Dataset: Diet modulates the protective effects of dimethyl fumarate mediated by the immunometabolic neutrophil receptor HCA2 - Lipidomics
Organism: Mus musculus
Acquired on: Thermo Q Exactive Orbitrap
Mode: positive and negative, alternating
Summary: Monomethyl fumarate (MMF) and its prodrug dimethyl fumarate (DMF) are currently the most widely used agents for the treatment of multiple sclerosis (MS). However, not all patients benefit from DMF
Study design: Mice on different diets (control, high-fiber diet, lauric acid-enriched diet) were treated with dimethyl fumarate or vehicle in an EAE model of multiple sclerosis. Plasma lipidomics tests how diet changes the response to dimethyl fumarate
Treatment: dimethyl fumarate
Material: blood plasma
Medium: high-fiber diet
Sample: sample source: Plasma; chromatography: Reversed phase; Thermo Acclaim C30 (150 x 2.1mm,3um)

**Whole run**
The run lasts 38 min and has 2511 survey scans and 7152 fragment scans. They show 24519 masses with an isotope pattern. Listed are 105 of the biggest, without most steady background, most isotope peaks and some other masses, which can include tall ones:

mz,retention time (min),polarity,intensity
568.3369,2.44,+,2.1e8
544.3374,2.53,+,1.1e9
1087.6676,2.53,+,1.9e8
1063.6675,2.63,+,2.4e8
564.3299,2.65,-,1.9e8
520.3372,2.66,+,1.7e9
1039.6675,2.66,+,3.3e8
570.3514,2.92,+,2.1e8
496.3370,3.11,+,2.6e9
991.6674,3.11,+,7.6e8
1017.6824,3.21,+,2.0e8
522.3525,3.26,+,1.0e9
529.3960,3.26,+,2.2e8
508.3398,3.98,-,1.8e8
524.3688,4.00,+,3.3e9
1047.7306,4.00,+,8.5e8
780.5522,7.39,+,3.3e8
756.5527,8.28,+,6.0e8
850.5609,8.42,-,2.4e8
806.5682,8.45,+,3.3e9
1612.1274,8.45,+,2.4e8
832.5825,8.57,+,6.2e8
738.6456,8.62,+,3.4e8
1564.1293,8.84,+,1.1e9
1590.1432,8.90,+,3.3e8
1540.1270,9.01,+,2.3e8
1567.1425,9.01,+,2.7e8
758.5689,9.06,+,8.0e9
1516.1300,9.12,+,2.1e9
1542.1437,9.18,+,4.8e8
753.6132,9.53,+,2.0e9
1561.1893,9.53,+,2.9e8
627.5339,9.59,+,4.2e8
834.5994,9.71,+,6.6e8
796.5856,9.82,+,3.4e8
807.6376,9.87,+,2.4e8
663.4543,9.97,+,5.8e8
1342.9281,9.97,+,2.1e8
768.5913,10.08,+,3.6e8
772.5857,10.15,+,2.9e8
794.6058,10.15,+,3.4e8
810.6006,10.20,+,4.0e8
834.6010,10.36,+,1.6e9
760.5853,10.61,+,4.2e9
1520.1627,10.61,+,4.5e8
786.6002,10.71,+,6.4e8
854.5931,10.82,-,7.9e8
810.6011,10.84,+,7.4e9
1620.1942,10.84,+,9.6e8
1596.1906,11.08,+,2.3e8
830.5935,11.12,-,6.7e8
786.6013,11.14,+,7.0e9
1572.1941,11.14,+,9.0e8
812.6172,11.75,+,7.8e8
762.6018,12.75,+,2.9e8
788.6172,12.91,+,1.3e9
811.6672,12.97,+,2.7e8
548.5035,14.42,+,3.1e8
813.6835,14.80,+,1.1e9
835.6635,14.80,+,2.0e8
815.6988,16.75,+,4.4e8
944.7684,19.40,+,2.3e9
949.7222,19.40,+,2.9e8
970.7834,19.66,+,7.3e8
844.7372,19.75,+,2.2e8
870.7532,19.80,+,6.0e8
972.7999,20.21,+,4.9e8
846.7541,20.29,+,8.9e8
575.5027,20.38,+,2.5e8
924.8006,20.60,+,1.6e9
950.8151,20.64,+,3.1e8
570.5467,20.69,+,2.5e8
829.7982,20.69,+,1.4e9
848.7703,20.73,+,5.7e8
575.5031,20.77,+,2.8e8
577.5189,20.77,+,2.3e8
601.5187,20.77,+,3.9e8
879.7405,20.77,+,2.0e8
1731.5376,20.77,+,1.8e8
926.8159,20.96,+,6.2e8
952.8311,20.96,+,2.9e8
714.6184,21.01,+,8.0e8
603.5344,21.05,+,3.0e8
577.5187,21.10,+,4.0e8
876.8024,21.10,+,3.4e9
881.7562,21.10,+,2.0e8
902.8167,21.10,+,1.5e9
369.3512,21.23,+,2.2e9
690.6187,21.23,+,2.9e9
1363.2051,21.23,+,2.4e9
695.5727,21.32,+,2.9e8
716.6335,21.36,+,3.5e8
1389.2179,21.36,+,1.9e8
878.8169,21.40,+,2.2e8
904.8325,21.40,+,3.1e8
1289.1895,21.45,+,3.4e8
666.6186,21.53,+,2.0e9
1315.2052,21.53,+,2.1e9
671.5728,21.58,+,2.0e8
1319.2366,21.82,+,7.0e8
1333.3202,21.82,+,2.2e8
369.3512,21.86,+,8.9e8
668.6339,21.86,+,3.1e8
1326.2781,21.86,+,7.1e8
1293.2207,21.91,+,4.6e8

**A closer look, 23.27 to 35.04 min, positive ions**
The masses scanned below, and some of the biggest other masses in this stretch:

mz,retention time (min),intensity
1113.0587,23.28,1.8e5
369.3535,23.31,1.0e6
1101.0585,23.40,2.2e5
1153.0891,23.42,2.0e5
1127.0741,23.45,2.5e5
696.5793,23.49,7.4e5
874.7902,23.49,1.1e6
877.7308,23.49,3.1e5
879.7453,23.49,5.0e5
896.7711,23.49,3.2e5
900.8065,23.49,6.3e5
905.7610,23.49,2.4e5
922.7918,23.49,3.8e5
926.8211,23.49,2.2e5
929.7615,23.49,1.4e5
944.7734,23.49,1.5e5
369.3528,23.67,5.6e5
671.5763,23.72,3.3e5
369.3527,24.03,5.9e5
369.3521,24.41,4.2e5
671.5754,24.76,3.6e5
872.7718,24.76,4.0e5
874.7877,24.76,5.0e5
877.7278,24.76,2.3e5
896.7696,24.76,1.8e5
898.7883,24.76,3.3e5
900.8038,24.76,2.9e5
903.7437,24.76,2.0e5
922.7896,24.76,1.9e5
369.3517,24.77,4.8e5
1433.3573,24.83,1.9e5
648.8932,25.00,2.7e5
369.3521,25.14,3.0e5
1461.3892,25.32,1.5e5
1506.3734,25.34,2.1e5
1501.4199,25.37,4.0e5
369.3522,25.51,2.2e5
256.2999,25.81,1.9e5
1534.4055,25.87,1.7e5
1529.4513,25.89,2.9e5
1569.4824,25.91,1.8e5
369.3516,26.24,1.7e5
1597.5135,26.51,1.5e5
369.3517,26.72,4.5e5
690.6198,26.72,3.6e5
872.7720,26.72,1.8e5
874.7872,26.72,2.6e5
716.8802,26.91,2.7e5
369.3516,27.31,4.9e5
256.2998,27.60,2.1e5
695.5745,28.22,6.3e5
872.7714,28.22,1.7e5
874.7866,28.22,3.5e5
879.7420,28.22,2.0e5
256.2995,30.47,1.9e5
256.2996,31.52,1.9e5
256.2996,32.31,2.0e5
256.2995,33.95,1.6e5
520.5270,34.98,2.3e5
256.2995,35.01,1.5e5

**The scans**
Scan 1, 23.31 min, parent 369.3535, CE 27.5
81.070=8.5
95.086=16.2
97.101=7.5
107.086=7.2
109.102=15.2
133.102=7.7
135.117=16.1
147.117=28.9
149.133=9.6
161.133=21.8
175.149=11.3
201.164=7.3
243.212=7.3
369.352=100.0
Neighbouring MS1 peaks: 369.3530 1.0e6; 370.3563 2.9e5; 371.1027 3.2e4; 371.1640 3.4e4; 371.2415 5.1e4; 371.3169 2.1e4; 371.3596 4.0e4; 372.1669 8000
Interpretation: Ion formula C27H45+; adduct and structure open. Estimated probability 1.00. Class: Steroids and steroid derivatives.
Assigned peaks:
- 81.070 C6H9+
- 95.086 C7H11+
- 97.101 C7H13+
- 107.086 C8H11+
- 109.102 C8H13+
- 133.102 C10H13+
- 135.117 C10H15+
- 147.117 C11H15+
- 149.133 C11H17+
- 161.133 C12H17+
- 175.149 C13H19+
- 201.164 C15H21+
- 243.212 C18H27+
- 369.352 precursor

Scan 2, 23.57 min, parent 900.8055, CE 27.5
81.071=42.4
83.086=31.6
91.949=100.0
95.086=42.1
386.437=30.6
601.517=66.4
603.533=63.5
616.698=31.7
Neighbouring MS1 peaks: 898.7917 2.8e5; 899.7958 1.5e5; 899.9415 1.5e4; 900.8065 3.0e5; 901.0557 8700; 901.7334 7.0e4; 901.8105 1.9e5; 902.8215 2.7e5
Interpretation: triacylglycerol; TG 54:4; C57H102O6; [M+NH4]+.
Assigned peaks:
- 81.071 C6H9+
- 83.086 C6H11+
- 95.086 C7H11+
- 601.517 C39H69O4+
- 603.533 C39H71O4+

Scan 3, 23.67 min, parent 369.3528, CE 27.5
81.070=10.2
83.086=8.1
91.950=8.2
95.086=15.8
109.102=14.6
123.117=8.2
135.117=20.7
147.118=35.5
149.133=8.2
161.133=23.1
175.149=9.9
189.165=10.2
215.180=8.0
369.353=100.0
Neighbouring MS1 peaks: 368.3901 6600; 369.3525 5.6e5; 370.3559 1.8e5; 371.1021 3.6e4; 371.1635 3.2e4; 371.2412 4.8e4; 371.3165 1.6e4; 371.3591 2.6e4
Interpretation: Ion formula C27H45+; adduct and structure open. Estimated probability 1.00. Class: Steroids and steroid derivatives.
Assigned peaks:
- 81.070 C6H9+
- 83.086 C6H11+
- 95.086 C7H11+
- 109.102 C8H13+
- 123.117 C9H15+
- 135.117 C10H15+
- 147.118 C11H15+
- 149.133 C11H17+
- 161.133 C12H17+
- 175.149 C13H19+
- 189.165 C14H21+
- 215.180 C16H23+
- 369.353 precursor

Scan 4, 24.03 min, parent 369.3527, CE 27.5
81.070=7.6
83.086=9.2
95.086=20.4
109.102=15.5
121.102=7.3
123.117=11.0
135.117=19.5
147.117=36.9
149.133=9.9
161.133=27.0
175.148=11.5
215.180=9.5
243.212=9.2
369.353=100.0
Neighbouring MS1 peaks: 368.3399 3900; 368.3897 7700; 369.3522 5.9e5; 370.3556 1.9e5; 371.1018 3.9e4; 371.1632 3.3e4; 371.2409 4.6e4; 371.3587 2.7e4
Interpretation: Ion formula C27H45+; adduct and structure open. Estimated probability 1.00.
Assigned peaks:
- 81.070 C6H9+
- 83.086 C6H11+
- 95.086 C7H11+
- 109.102 C8H13+
- 121.102 C9H13+
- 123.117 C9H15+
- 135.117 C10H15+
- 147.117 C11H15+
- 149.133 C11H17+
- 161.133 C12H17+
- 175.148 C13H19+
- 215.180 C16H23+
- 243.212 C18H27+
- 369.353 precursor

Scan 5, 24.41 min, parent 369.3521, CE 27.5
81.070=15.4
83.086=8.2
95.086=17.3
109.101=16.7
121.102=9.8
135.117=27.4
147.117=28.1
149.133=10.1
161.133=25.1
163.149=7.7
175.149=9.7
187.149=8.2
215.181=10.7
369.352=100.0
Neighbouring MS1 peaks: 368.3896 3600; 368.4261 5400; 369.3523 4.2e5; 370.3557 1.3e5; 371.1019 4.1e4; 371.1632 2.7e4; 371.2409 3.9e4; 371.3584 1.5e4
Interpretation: Ion formula C27H45+; adduct and structure open. Estimated probability 1.00. Class: Steroids and steroid derivatives.
Assigned peaks:
- 81.070 C6H9+
- 83.086 C6H11+
- 95.086 C7H11+
- 109.101 C8H13+
- 121.102 C9H13+
- 135.117 C10H15+
- 147.117 C11H15+
- 149.133 C11H17+
- 161.133 C12H17+
- 163.149 C12H19+
- 175.149 C13H19+
- 187.149 C14H19+
- 215.181 C16H23+
- 369.352 precursor

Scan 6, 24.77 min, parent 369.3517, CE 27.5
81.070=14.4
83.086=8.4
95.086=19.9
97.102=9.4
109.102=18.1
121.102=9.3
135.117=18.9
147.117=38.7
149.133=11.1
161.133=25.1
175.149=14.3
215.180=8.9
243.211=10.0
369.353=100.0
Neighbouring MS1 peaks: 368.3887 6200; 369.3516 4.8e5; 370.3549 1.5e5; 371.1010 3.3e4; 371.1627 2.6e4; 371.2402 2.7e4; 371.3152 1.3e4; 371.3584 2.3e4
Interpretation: Ion formula C27H45+; adduct and structure open. Estimated probability 1.00. Class: Steroids and steroid derivatives.
Assigned peaks:
- 81.070 C6H9+
- 83.086 C6H11+
- 95.086 C7H11+
- 97.102 C7H13+
- 109.102 C8H13+
- 121.102 C9H13+
- 135.117 C10H15+
- 147.117 C11H15+
- 149.133 C11H17+
- 161.133 C12H17+
- 175.149 C13H19+
- 215.180 C16H23+
- 243.211 C18H27+
- 369.353 precursor

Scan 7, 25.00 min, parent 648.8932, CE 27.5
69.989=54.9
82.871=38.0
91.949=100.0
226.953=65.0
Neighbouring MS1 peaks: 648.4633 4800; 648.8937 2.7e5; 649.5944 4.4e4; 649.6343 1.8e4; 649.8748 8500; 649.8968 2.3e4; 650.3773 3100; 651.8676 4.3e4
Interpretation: Reads as inorganic or metal-containing ion. Estimated probability 0.65.

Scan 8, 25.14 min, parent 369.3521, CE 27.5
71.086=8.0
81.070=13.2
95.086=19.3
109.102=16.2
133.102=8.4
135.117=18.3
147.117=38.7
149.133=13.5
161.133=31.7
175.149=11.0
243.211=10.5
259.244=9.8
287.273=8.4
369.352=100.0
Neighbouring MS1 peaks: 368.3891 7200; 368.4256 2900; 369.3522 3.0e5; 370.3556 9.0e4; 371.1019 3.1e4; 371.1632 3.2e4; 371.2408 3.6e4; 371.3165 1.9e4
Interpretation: Ion formula C27H45+; adduct and structure open. Estimated probability 1.00. Class: Steroids and steroid derivatives.
Assigned peaks:
- 71.086 C5H11+
- 81.070 C6H9+
- 95.086 C7H11+
- 109.102 C8H13+
- 133.102 C10H13+
- 135.117 C10H15+
- 147.117 C11H15+
- 149.133 C11H17+
- 161.133 C12H17+
- 175.149 C13H19+
- 243.211 C18H27+
- 259.244 C19H31+
- 287.273 C21H35+ loss of C6H10
- 369.352 precursor

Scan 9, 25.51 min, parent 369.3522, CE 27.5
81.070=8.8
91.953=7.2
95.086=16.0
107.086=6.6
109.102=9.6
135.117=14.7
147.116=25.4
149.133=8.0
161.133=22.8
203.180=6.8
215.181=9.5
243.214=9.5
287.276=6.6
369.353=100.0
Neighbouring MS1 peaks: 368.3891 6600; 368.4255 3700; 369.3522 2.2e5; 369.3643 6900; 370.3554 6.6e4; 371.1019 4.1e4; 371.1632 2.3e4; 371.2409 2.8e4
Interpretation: Ion formula C27H45+; adduct and structure open. Estimated probability 1.00. Class: Steroids and steroid derivatives.
Assigned peaks:
- 81.070 C6H9+
- 95.086 C7H11+
- 107.086 C8H11+
- 109.102 C8H13+
- 135.117 C10H15+
- 147.116 C11H15+
- 149.133 C11H17+
- 161.133 C12H17+
- 203.180 C15H23+
- 215.181 C16H23+
- 287.276 C21H35+ loss of C6H10
- 369.353 precursor

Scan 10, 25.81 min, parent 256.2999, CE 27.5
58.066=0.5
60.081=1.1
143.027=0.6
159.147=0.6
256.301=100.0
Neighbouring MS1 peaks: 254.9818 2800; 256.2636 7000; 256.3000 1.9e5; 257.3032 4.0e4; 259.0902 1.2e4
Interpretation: Ion formula C17H38N+; adduct and structure open. Estimated probability 0.98. Class: Organonitrogen compounds.
Assigned peaks:
- 58.066 C3H8N+
- 60.081 C3H10N+
- 256.301 precursor

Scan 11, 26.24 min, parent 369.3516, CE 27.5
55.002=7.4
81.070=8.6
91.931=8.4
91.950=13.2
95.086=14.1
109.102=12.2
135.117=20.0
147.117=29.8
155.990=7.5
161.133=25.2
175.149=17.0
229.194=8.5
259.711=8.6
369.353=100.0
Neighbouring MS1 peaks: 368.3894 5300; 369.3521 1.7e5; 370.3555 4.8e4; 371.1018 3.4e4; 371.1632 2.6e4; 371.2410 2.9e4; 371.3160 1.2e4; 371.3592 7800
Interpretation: Best ion formula, uncertain: C27H45+. Estimated probability 0.86.
Assigned peaks:
- 81.070 C6H9+
- 95.086 C7H11+
- 109.102 C8H13+
- 135.117 C10H15+
- 147.117 C11H15+
- 161.133 C12H17+
- 175.149 C13H19+
- 229.194 C17H25+
- 369.353 precursor

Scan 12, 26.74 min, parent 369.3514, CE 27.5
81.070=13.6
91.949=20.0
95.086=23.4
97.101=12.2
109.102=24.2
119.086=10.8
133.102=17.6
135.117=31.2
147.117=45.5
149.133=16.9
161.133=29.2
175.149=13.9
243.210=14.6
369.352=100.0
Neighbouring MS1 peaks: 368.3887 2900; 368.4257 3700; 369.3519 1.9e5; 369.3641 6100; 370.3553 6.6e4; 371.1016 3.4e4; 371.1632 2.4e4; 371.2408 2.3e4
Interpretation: Ion formula C27H45+; adduct and structure open. Estimated probability 1.00. Class: Steroids and steroid derivatives. Possibly formed in the source.
Assigned peaks:
- 81.070 C6H9+
- 95.086 C7H11+
- 97.101 C7H13+
- 109.102 C8H13+
- 119.086 C9H11+
- 133.102 C10H13+
- 135.117 C10H15+
- 147.117 C11H15+
- 149.133 C11H17+
- 161.133 C12H17+
- 175.149 C13H19+
- 243.210 C18H27+
- 369.352 precursor

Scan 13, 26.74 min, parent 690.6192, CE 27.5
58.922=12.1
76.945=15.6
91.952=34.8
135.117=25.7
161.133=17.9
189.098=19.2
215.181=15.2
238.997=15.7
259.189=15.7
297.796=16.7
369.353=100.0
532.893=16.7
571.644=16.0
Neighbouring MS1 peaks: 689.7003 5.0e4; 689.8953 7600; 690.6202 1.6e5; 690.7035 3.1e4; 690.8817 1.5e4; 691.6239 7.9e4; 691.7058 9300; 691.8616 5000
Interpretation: cholesteryl ester; CE 20:4; C47H76O2; [M+NH4]+. The chain is known only by its carbons and double bonds.
Assigned peaks:
- 135.117 C10H15+
- 161.133 C12H17+
- 215.181 C16H23+
- 369.353 C27H45+

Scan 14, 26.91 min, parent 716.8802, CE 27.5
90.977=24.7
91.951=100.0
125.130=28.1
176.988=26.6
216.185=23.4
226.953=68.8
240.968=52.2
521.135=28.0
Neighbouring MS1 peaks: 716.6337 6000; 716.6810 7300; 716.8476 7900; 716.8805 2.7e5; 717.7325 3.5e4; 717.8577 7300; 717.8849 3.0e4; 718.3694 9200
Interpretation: Probably not a sample metabolite as such: salt cluster ion, C11H12O20Na11+. Estimated probability 0.60.

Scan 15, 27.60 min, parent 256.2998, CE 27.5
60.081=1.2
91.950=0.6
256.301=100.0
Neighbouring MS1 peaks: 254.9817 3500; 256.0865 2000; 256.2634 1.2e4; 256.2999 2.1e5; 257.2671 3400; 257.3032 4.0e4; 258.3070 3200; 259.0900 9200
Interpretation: Trimethyltetradecylammonium, CCCCCCCCCCCCCC[N+](C)(C)C or a close isomer (C17H38N, [M]+). Estimated probability 0.92.
Assigned peaks:
- 60.081 C3H10N+
- 256.301 precursor

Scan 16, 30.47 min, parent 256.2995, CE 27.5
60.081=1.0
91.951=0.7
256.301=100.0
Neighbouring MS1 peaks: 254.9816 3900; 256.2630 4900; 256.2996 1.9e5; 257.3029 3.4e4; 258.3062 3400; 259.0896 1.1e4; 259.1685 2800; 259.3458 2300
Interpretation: Trimethyltetradecylammonium, CCCCCCCCCCCCCC[N+](C)(C)C or a close isomer (C17H38N, [M]+). Estimated probability 0.92. Class: Organonitrogen compounds.
Assigned peaks:
- 60.081 C3H10N+
- 256.301 precursor

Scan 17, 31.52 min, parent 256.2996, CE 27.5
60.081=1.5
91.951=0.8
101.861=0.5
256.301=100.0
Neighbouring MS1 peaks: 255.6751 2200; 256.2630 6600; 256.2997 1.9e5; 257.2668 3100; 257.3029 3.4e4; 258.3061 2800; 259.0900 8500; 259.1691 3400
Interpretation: Ion formula C17H38N+; adduct and structure open. Estimated probability 1.00. Class: Organonitrogen compounds.
Assigned peaks:
- 60.081 C3H10N+
- 256.301 precursor

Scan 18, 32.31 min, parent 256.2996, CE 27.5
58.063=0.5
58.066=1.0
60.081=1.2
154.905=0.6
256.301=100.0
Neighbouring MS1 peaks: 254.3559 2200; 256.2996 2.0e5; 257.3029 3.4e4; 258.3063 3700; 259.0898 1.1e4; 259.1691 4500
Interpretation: Ion formula C17H38N+; adduct and structure open. Estimated probability 1.00. Class: Organonitrogen compounds.
Assigned peaks:
- 58.066 C3H8N+
- 60.081 C3H10N+
- 256.301 precursor

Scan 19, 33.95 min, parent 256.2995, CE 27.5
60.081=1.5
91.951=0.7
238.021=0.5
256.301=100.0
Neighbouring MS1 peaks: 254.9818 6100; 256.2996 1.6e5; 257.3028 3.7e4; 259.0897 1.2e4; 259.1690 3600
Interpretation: Ion formula C17H38N+; adduct and structure open. Estimated probability 0.98. Class: Organonitrogen compounds.
Assigned peaks:
- 60.081 C3H10N+
- 256.301 precursor
Possible structures for C17H38N [M]+ (probability):
- Trimethyltetradecylammonium, CCCCCCCCCCCCCC[N+](C)(C)C 0.41
- something else 0.59

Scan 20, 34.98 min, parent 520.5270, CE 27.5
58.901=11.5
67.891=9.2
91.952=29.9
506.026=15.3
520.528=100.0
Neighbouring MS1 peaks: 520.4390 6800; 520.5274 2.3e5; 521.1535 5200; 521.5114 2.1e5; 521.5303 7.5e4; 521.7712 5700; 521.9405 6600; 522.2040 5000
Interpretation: Reads as inorganic or metal-containing ion. Estimated probability 0.65.

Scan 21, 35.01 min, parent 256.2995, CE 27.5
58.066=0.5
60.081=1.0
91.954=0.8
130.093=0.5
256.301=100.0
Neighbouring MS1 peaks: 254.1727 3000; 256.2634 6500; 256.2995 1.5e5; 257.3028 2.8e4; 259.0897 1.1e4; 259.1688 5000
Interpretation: Ion formula C17H38N+; adduct and structure open. Estimated probability 1.00. Class: Organonitrogen compounds.
Assigned peaks:
- 58.066 C3H8N+
- 60.081 C3H10N+
- 256.301 precursor
Possible structures for C17H38N [M]+ (probability):
- Trimethyltetradecylammonium, CCCCCCCCCCCCCC[N+](C)(C)C 0.47
- something else 0.53

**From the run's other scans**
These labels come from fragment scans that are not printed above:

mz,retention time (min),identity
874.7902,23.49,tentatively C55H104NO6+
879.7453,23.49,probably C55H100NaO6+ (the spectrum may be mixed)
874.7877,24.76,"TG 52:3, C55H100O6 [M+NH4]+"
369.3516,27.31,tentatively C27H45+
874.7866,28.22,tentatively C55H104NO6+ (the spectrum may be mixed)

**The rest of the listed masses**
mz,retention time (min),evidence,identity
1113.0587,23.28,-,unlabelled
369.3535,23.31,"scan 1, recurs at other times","C27H45+ (perhaps background, or a peak's tail)"
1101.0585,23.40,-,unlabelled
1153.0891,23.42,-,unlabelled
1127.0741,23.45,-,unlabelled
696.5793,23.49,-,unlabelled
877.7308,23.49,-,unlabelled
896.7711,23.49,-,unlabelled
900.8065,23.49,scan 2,"TG 54:4, C57H102O6 [M+NH4]+"
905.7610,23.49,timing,probably [M+Na]+ of the molecule that gives 900.8065 (TG 54:4)
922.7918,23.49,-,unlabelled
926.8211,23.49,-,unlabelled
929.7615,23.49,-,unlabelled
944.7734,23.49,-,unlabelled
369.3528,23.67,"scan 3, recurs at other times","C27H45+ (perhaps background, or a peak's tail)"
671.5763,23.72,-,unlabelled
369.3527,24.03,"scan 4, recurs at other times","C27H45+ (perhaps background, or a peak's tail)"
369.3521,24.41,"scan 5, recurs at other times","C27H45+ (perhaps background, or a peak's tail)"
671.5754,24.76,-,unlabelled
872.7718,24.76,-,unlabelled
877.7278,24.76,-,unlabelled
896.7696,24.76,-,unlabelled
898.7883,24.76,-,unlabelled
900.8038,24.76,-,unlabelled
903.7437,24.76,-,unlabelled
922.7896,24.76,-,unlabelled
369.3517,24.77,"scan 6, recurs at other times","C27H45+ (perhaps background, or a peak's tail)"
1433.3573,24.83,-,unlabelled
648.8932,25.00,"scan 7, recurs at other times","probably an inorganic or metal-containing ion (perhaps background, or a peak's tail)"
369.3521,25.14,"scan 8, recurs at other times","C27H45+ (perhaps background, or a peak's tail)"
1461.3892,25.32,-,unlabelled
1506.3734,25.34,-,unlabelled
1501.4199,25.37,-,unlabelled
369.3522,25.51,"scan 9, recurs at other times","C27H45+ (perhaps background, or a peak's tail)"
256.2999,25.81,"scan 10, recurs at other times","C17H38N+ (perhaps background, or a peak's tail)"
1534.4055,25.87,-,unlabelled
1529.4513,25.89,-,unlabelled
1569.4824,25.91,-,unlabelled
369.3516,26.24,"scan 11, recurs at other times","tentatively C27H45+ (perhaps background, or a peak's tail)"
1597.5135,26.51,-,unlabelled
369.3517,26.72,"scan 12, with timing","C27H45+, probably an in-source fragment of the molecule that gives 690.6198 (CE 20:4)"
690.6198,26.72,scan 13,"CE 20:4, C47H76O2 [M+NH4]+"
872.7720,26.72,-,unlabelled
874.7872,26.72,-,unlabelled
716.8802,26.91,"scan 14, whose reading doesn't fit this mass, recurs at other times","unlabelled (perhaps background, or a peak's tail)"
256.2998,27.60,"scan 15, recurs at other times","Trimethyltetradecylammonium or an isomer, C17H38N [M]+, usually a lab contaminant (perhaps background, or a peak's tail)"
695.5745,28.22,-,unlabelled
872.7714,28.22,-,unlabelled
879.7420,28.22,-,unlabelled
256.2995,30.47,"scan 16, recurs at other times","Trimethyltetradecylammonium or an isomer, C17H38N [M]+, usually a lab contaminant (perhaps background, or a peak's tail)"
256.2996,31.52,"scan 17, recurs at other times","C17H38N+ (perhaps background, or a peak's tail)"
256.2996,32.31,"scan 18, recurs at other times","C17H38N+ (perhaps background, or a peak's tail)"
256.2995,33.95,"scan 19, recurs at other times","C17H38N+ (perhaps background, or a peak's tail)"
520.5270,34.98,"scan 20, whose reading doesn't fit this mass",unlabelled
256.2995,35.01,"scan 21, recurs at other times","C17H38N+ (perhaps background, or a peak's tail)"

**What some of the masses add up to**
- At 23.49 min, 2 masses probably come from one molecule, TG 54:4 (C57H102O6): 900.8065 [M+NH4]+ and 905.7610 [M+Na]+.
- At 26.72 min, 2 masses probably come from one molecule, CE 20:4 (C47H76O2): 690.6198 [M+NH4]+ and 369.3517 fragment.